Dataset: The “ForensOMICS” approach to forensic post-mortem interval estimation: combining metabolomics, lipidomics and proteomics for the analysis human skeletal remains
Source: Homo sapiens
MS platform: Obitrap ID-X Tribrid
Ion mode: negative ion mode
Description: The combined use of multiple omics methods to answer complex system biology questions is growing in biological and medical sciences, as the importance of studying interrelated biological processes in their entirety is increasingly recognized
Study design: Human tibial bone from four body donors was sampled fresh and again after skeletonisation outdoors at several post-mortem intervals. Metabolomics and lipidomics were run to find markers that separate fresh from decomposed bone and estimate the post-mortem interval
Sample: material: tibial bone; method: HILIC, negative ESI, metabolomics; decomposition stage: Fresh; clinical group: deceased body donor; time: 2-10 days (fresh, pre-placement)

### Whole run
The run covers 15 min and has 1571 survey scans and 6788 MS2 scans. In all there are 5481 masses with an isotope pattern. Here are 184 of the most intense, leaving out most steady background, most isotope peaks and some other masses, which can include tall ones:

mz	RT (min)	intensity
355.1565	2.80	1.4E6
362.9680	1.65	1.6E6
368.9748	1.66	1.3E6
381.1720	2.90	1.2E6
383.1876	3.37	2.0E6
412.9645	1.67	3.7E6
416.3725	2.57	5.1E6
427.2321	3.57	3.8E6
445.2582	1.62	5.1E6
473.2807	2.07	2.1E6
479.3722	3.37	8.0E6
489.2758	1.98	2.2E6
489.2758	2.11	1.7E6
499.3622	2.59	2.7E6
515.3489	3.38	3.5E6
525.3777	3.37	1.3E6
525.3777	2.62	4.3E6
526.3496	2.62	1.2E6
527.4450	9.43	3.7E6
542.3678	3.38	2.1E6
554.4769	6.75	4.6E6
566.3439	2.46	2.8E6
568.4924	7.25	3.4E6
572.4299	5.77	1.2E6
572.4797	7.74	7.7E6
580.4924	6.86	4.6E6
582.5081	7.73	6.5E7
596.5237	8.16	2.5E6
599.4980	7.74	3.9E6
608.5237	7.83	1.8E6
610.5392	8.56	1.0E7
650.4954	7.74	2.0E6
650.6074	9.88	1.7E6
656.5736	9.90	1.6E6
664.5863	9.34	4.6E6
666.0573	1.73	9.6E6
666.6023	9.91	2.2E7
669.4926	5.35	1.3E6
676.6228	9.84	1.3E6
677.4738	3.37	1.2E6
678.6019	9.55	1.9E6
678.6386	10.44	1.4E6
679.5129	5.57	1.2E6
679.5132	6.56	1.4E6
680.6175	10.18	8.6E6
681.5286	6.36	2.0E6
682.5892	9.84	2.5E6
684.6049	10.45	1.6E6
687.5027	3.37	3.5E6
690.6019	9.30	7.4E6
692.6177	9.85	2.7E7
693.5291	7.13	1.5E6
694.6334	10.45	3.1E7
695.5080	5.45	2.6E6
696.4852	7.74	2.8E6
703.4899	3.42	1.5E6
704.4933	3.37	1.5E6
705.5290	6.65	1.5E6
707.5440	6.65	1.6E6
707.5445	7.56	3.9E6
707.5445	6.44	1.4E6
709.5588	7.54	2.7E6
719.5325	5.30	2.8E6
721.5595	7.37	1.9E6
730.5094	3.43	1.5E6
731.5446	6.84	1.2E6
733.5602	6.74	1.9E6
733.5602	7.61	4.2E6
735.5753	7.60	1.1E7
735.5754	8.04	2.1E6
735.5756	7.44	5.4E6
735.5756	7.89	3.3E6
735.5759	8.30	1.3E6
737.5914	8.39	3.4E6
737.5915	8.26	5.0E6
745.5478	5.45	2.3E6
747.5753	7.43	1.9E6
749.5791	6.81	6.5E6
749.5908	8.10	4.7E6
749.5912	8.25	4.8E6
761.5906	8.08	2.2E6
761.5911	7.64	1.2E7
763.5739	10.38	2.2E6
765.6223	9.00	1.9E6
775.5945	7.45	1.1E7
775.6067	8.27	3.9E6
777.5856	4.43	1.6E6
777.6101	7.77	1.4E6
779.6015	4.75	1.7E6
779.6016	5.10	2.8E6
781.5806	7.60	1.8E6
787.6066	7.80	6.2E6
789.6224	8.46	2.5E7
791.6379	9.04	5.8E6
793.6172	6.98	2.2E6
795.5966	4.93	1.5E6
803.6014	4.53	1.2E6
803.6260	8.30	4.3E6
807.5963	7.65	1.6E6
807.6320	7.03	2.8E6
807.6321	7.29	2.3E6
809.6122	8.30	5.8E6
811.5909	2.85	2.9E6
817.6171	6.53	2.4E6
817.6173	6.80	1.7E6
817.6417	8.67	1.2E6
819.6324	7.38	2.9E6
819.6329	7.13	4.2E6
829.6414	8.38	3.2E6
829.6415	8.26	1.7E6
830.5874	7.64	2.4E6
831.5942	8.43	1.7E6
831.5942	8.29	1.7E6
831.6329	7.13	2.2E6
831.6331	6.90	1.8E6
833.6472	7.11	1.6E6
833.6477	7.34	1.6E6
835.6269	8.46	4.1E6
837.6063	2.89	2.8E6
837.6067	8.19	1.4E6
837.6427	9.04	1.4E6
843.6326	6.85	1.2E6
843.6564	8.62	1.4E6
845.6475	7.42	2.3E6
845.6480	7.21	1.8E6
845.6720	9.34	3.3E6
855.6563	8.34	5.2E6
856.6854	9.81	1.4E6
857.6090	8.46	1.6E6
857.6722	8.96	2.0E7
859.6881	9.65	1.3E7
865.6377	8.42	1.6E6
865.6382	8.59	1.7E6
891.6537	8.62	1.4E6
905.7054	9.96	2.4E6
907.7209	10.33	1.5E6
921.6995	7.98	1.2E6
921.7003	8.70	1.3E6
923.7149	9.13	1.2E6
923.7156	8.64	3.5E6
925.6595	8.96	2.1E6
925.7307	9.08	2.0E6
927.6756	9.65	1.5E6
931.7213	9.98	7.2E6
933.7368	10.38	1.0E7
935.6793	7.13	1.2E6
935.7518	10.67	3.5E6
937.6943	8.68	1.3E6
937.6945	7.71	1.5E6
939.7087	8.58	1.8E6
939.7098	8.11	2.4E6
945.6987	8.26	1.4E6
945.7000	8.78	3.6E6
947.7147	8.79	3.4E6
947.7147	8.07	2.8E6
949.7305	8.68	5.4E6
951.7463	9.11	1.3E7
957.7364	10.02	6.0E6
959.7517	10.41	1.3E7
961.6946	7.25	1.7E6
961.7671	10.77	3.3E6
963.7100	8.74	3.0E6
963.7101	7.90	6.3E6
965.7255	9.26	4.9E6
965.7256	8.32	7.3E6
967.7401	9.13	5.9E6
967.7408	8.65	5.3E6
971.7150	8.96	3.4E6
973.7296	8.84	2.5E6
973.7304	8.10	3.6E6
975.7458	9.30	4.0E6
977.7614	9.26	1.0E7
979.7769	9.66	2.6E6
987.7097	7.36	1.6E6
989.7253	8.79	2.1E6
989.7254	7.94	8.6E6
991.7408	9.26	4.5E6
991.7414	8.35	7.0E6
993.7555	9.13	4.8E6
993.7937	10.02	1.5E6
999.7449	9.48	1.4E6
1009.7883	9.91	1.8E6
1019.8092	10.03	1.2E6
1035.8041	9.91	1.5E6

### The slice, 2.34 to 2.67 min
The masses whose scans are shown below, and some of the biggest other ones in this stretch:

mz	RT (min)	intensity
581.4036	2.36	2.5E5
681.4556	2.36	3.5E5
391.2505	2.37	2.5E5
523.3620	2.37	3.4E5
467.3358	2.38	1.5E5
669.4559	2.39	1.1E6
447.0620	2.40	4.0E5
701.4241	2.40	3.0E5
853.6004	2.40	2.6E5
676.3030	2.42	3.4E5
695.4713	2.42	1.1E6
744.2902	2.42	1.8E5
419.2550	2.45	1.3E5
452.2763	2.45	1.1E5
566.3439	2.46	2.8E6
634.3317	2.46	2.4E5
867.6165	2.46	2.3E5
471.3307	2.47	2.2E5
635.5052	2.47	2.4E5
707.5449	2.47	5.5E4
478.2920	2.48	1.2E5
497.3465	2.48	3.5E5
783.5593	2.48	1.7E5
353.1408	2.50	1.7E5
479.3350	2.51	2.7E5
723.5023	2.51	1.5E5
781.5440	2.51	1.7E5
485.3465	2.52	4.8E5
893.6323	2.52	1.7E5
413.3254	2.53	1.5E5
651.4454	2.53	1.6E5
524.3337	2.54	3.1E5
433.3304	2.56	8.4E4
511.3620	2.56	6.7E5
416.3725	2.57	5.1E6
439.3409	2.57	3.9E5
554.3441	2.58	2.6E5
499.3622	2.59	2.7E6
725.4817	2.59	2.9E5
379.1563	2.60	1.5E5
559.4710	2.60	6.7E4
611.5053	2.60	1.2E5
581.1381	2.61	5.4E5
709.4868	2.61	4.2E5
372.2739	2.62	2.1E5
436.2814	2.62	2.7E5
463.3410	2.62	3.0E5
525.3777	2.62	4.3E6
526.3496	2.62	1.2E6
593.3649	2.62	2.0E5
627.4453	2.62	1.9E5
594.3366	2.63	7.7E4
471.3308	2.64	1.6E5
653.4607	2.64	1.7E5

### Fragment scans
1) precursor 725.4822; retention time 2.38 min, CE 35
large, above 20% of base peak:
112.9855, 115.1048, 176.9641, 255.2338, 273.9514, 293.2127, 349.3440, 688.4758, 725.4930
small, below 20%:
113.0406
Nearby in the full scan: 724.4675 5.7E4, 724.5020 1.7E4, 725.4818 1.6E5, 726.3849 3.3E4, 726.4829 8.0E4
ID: Best ion formula, uncertain: C38H68F3O9-. This ion alone may not settle the call.
Annotated peaks: 349.3440 C24H45O-; 255.2338 C16H31O2-; 112.9855 C2F3O2-

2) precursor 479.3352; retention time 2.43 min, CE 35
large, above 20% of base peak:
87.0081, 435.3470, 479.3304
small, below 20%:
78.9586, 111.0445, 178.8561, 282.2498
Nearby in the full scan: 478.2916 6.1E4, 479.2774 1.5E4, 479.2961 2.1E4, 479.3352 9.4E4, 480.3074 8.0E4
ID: Losses from the precursor: CO2 to 435.3470.

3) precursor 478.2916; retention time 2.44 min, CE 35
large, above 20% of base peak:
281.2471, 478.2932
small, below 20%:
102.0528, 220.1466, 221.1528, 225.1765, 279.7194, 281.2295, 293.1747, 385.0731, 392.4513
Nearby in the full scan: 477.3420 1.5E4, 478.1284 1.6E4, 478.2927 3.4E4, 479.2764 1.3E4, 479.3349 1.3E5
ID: Best ion formula, uncertain: C23H45NO7P-.
Annotated peaks: 478.2932 C23H45NO7P- (precursor); 281.2471 C18H33O2- loss of C5H12NO5P; 221.1528 C14H21O2-

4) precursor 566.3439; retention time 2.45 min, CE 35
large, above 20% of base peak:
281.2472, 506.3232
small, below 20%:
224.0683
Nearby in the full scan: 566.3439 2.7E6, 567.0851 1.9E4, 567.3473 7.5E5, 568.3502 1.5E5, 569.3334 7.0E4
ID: Fragments are those of a lysophosphatidylcholine. Mass fits LPC 18:1, C26H52NO7P, as [M+HCOO]-. Double-bond position and branching are not determined.
Annotated peaks: 506.3232 C25H49NO7P- loss of C2H4O2; 281.2472 C18H33O2-; 224.0683 C7H15NO5P-

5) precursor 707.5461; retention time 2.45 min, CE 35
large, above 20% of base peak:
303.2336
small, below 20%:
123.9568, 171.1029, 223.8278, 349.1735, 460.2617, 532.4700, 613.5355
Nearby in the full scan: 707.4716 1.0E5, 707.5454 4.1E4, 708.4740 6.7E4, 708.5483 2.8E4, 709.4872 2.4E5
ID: Best ion formula, uncertain: C42H75O8-. The spectrum may be mixed.
Annotated peaks: 303.2336 C20H31O2-; 171.1029 C9H15O3-

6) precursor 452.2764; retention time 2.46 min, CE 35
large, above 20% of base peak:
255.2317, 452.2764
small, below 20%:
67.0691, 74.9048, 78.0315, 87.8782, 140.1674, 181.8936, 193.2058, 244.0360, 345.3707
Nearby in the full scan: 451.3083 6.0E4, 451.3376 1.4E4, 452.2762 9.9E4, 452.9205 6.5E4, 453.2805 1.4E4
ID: Best ion formula, uncertain: C21H43NO7P-.
Annotated peaks: 452.2764 C21H43NO7P- (precursor); 255.2317 C16H31O2- loss of C5H12NO5P

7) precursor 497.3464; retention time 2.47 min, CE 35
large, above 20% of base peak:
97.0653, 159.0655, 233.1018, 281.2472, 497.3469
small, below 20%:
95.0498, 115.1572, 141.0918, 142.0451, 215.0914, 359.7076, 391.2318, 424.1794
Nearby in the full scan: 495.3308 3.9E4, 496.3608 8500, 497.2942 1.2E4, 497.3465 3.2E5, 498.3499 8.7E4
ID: Best ion formula, uncertain: C28H49O7-.
Annotated peaks: 497.3469 C28H49O7- (precursor); 281.2472 C18H33O2-; 233.1018 C10H17O6-; 215.0914 C10H15O5-; 159.0655 C7H11O4-; 141.0918 C8H13O2-; 97.0653 C6H9O-; 95.0498 C6H7O-

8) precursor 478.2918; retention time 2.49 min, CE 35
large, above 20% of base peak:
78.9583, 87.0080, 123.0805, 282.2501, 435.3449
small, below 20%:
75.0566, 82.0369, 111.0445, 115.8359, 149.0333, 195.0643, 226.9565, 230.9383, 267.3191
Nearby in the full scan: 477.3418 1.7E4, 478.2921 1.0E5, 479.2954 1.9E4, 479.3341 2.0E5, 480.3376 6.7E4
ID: Ion C23H45NO7P-, likely [M-H]- of C23H46NO7P; structure open. Likely class: Glycerophospholipids. This scan alone may not settle the call.
Annotated peaks: 195.0643 C10H11O4-; 123.0805 C8H11O-; 111.0445 C6H7O2-; 87.0080 C3H3O3-; 78.9583 O3P-

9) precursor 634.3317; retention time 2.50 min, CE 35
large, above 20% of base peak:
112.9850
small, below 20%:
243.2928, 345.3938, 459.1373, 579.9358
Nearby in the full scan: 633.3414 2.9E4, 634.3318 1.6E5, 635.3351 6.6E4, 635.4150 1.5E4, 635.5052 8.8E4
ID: Elutes with scan 4, and the two masses fit one molecule, C26H52NO7P, as [M+HCOO]- there and [M+HCOO+HCOONa]- here. The ion is then C28H54NNaO11P-.
Annotated peaks: 112.9850 C2H2NaO4-

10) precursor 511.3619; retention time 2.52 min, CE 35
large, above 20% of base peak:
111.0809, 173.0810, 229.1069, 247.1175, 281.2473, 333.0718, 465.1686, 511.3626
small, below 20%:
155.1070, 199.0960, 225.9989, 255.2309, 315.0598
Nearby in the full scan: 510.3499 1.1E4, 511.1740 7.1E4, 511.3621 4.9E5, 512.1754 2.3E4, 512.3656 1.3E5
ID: Best ion formula, uncertain: C29H51O7-.
Annotated peaks: 511.3626 C29H51O7- (precursor); 281.2473 C18H33O2-; 255.2309 C16H31O2-; 247.1175 C11H19O6-; 229.1069 C11H17O5-; 199.0960 C10H15O4-; 173.0810 C8H13O4-; 155.1070 C9H15O2-; 111.0809 C7H11O-

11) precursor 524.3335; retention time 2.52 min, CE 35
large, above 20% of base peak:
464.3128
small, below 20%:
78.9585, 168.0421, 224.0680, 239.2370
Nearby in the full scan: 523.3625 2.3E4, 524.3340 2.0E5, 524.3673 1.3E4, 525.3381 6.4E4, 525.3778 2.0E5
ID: Best ion formula, uncertain: C25H51NO8P-.
Annotated peaks: 464.3128 C23H47NO6P- loss of C2H4O2; 239.2370 C16H31O-; 224.0680 C7H15NO5P-; 168.0421 C4H11NO4P-; 78.9585 O3P-

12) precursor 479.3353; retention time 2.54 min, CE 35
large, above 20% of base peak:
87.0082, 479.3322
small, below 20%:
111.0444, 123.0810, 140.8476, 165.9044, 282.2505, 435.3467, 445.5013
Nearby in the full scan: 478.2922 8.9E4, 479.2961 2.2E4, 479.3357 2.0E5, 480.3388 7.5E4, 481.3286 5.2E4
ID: Best ion formula, uncertain: C28H47O6-. This scan alone may not settle the call.
Annotated peaks: 479.3322 C28H47O6- (precursor); 435.3467 C27H47O4- loss of CO2; 123.0810 C8H11O-; 111.0444 C6H7O2-; 87.0082 C3H3O3-

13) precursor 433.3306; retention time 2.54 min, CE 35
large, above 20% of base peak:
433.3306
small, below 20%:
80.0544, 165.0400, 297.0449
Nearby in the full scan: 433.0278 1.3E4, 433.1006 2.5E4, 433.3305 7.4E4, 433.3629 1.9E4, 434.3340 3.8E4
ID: Best ion formula, uncertain: C27H45O4-. This scan alone may not settle the call.

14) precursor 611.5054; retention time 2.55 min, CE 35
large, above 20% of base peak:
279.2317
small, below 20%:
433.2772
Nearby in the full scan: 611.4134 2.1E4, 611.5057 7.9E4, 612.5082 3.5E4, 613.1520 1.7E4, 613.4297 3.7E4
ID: Best ion formula, uncertain: C40H67O4-.
Annotated peaks: 279.2317 C18H31O2-

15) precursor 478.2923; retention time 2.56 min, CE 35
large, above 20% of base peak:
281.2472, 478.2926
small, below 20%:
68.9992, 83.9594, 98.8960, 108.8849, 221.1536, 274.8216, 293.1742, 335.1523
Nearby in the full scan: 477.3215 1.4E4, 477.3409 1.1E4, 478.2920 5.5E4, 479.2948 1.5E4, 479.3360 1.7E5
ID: Best ion formula, uncertain: C23H45NO7P-.
Annotated peaks: 478.2926 C23H45NO7P- (precursor); 281.2472 C18H33O2- loss of C5H12NO5P; 221.1536 C14H21O2-; 68.9992 C3HO2-

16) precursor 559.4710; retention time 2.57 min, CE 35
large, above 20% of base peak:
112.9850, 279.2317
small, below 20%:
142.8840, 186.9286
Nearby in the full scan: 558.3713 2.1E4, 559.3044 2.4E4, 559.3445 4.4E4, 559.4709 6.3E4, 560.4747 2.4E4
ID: Possibly a dimer of the ion at 279.2317. Tentative formulas, best first: C36H63O4- 0.18. The spectrum may be mixed.

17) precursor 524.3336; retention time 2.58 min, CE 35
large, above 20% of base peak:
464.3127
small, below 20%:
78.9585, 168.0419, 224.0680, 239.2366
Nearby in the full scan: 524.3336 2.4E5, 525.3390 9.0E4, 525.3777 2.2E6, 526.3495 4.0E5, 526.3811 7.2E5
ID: Ion C25H51NO8P-, likely [M+HCOO]- of C24H50NO6P; structure open. Likely class: Glycerophospholipids.
Annotated peaks: 464.3127 C23H47NO6P- loss of C2H4O2; 239.2366 C16H31O-; 224.0680 C7H15NO5P-; 168.0419 C4H11NO4P-; 78.9585 O3P-

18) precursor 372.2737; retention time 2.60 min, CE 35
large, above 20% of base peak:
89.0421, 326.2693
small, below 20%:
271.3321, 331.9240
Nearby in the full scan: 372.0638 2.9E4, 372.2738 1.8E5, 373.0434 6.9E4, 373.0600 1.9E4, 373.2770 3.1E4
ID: Best ion formula, uncertain: C20H38NO5-.
Annotated peaks: 326.2693 C19H36NO3- loss of CH2O2

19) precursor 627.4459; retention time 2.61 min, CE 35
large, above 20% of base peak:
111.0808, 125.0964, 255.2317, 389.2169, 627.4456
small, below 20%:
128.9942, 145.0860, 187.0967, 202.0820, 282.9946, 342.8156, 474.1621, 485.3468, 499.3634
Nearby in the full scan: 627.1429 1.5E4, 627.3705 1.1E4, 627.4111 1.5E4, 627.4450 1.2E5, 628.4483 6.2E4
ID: Best ion formula, uncertain: C35H63O9-.
Annotated peaks: 627.4456 C35H63O9- (precursor); 499.3634 C28H51O7- loss of C7H12O2; 485.3468 C27H49O7- loss of C8H14O2; 389.2169 C19H33O8-; 255.2317 C16H31O2-; 187.0967 C9H15O4-; 145.0860 C7H13O3-; 125.0964 C8H13O-; 111.0808 C7H11O-

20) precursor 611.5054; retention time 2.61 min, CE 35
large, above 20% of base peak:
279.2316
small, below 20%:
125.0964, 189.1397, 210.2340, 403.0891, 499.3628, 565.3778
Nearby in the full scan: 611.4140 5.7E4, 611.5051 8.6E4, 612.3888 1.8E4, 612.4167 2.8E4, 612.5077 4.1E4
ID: Ion C40H67O4-, likely [M-H]- of C40H68O4; structure open. Likely class: Fatty Acyls. This scan alone may not settle the call.
Annotated peaks: 279.2316 C18H31O2-; 125.0964 C8H13O-
Chance of each structure for C40H68O4 [M-H]-: CCCCCC=CCC=CCC=CC(CCCCCCCC(=O)O)OC(=O)CCCCCCCC=CCC=CCCCCC: 0.26; CCCCCC=CCC=CCCCCCCCC(=O)OCC=CCOC(=O)CCCCCCCC=CCC=CCCCCC: 0.04; CCC=CCC=CCC=CCC=CCCCCCCCCC(=O)OC(C=CCCCCCCCC)CCCCCCC(=O)O: 0.03; not listed: 0.67

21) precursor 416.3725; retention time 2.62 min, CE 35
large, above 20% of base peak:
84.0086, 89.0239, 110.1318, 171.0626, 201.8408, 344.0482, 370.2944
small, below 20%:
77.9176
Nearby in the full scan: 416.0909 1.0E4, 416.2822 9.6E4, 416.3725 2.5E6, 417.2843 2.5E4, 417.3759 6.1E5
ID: Unknown.

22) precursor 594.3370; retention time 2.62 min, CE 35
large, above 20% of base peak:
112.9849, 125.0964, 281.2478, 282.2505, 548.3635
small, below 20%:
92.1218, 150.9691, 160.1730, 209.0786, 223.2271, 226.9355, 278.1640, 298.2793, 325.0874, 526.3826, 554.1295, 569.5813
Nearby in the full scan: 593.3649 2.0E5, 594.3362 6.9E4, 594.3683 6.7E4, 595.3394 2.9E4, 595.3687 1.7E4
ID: Best ion formula, uncertain: C26H54NNaO10P-. This ion alone may not settle the call.
Annotated peaks: 125.0964 C8H13O-; 112.9849 C2H2NaO4-

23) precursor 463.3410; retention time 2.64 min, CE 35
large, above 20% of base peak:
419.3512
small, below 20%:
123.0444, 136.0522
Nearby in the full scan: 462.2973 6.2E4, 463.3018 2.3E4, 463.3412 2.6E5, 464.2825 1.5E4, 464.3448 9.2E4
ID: Composition C28H47O5-; not identified further. Likely class: Prenol lipids.
Annotated peaks: 419.3512 C27H47O3- loss of CO2; 123.0444 C7H7O2-

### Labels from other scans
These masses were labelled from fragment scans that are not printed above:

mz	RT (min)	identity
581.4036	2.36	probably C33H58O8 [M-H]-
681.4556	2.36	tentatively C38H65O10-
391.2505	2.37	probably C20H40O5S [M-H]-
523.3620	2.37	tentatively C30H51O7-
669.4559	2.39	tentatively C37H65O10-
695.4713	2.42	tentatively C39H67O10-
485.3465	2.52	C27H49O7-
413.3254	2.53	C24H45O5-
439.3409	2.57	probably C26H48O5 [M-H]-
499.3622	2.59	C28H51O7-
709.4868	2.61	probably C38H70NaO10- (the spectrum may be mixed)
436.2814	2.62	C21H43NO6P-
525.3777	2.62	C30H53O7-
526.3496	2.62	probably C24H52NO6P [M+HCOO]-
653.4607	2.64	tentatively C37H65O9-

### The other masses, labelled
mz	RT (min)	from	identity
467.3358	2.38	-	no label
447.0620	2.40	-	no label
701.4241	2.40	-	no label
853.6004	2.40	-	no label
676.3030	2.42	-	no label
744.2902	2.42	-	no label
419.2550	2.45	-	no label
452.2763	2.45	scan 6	tentatively C21H43NO7P-
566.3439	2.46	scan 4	LPC 18:1, C26H52NO7P [M+HCOO]-
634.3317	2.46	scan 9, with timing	probably [M+HCOO+HCOONa]- of the molecule that gives 566.3439 (LPC 18:1)
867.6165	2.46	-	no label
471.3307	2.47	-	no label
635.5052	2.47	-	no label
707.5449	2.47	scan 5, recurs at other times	tentatively C42H75O8- (the spectrum may be mixed) (perhaps background, or a peak's tail)
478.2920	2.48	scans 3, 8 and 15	probably C23H46NO7P [M-H]-
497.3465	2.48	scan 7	tentatively C28H49O7-
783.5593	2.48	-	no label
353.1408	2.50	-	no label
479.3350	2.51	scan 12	tentatively C28H47O6-
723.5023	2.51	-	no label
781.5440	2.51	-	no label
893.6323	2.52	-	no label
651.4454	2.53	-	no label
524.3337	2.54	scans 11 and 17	probably C24H50NO6P [M+HCOO]-
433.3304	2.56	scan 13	tentatively C27H45O4-
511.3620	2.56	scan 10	tentatively C29H51O7-
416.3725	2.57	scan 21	no label
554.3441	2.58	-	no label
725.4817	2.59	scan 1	tentatively C38H68F3O9-
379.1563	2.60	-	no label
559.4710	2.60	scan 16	no label
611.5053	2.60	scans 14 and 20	probably C40H68O4 [M-H]-
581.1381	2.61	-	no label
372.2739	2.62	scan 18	tentatively C20H38NO5-
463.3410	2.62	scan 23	C28H47O5-
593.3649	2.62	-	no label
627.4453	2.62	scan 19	tentatively C35H63O9-
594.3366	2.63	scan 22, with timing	probably [M+HCOO+HCOONa]- of the molecule that gives 526.3496 (C24H52NO6P)
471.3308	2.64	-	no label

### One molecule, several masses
- At 2.46 min, 2 masses probably come from one molecule, LPC 18:1 (C26H52NO7P): 566.3439 [M+HCOO]- and 634.3317 [M+HCOO+HCOONa]-.
- At 2.62 min, 2 masses probably come from one molecule, C24H52NO6P: 526.3496 [M+HCOO]- and 594.3366 [M+HCOO+HCOONa]-.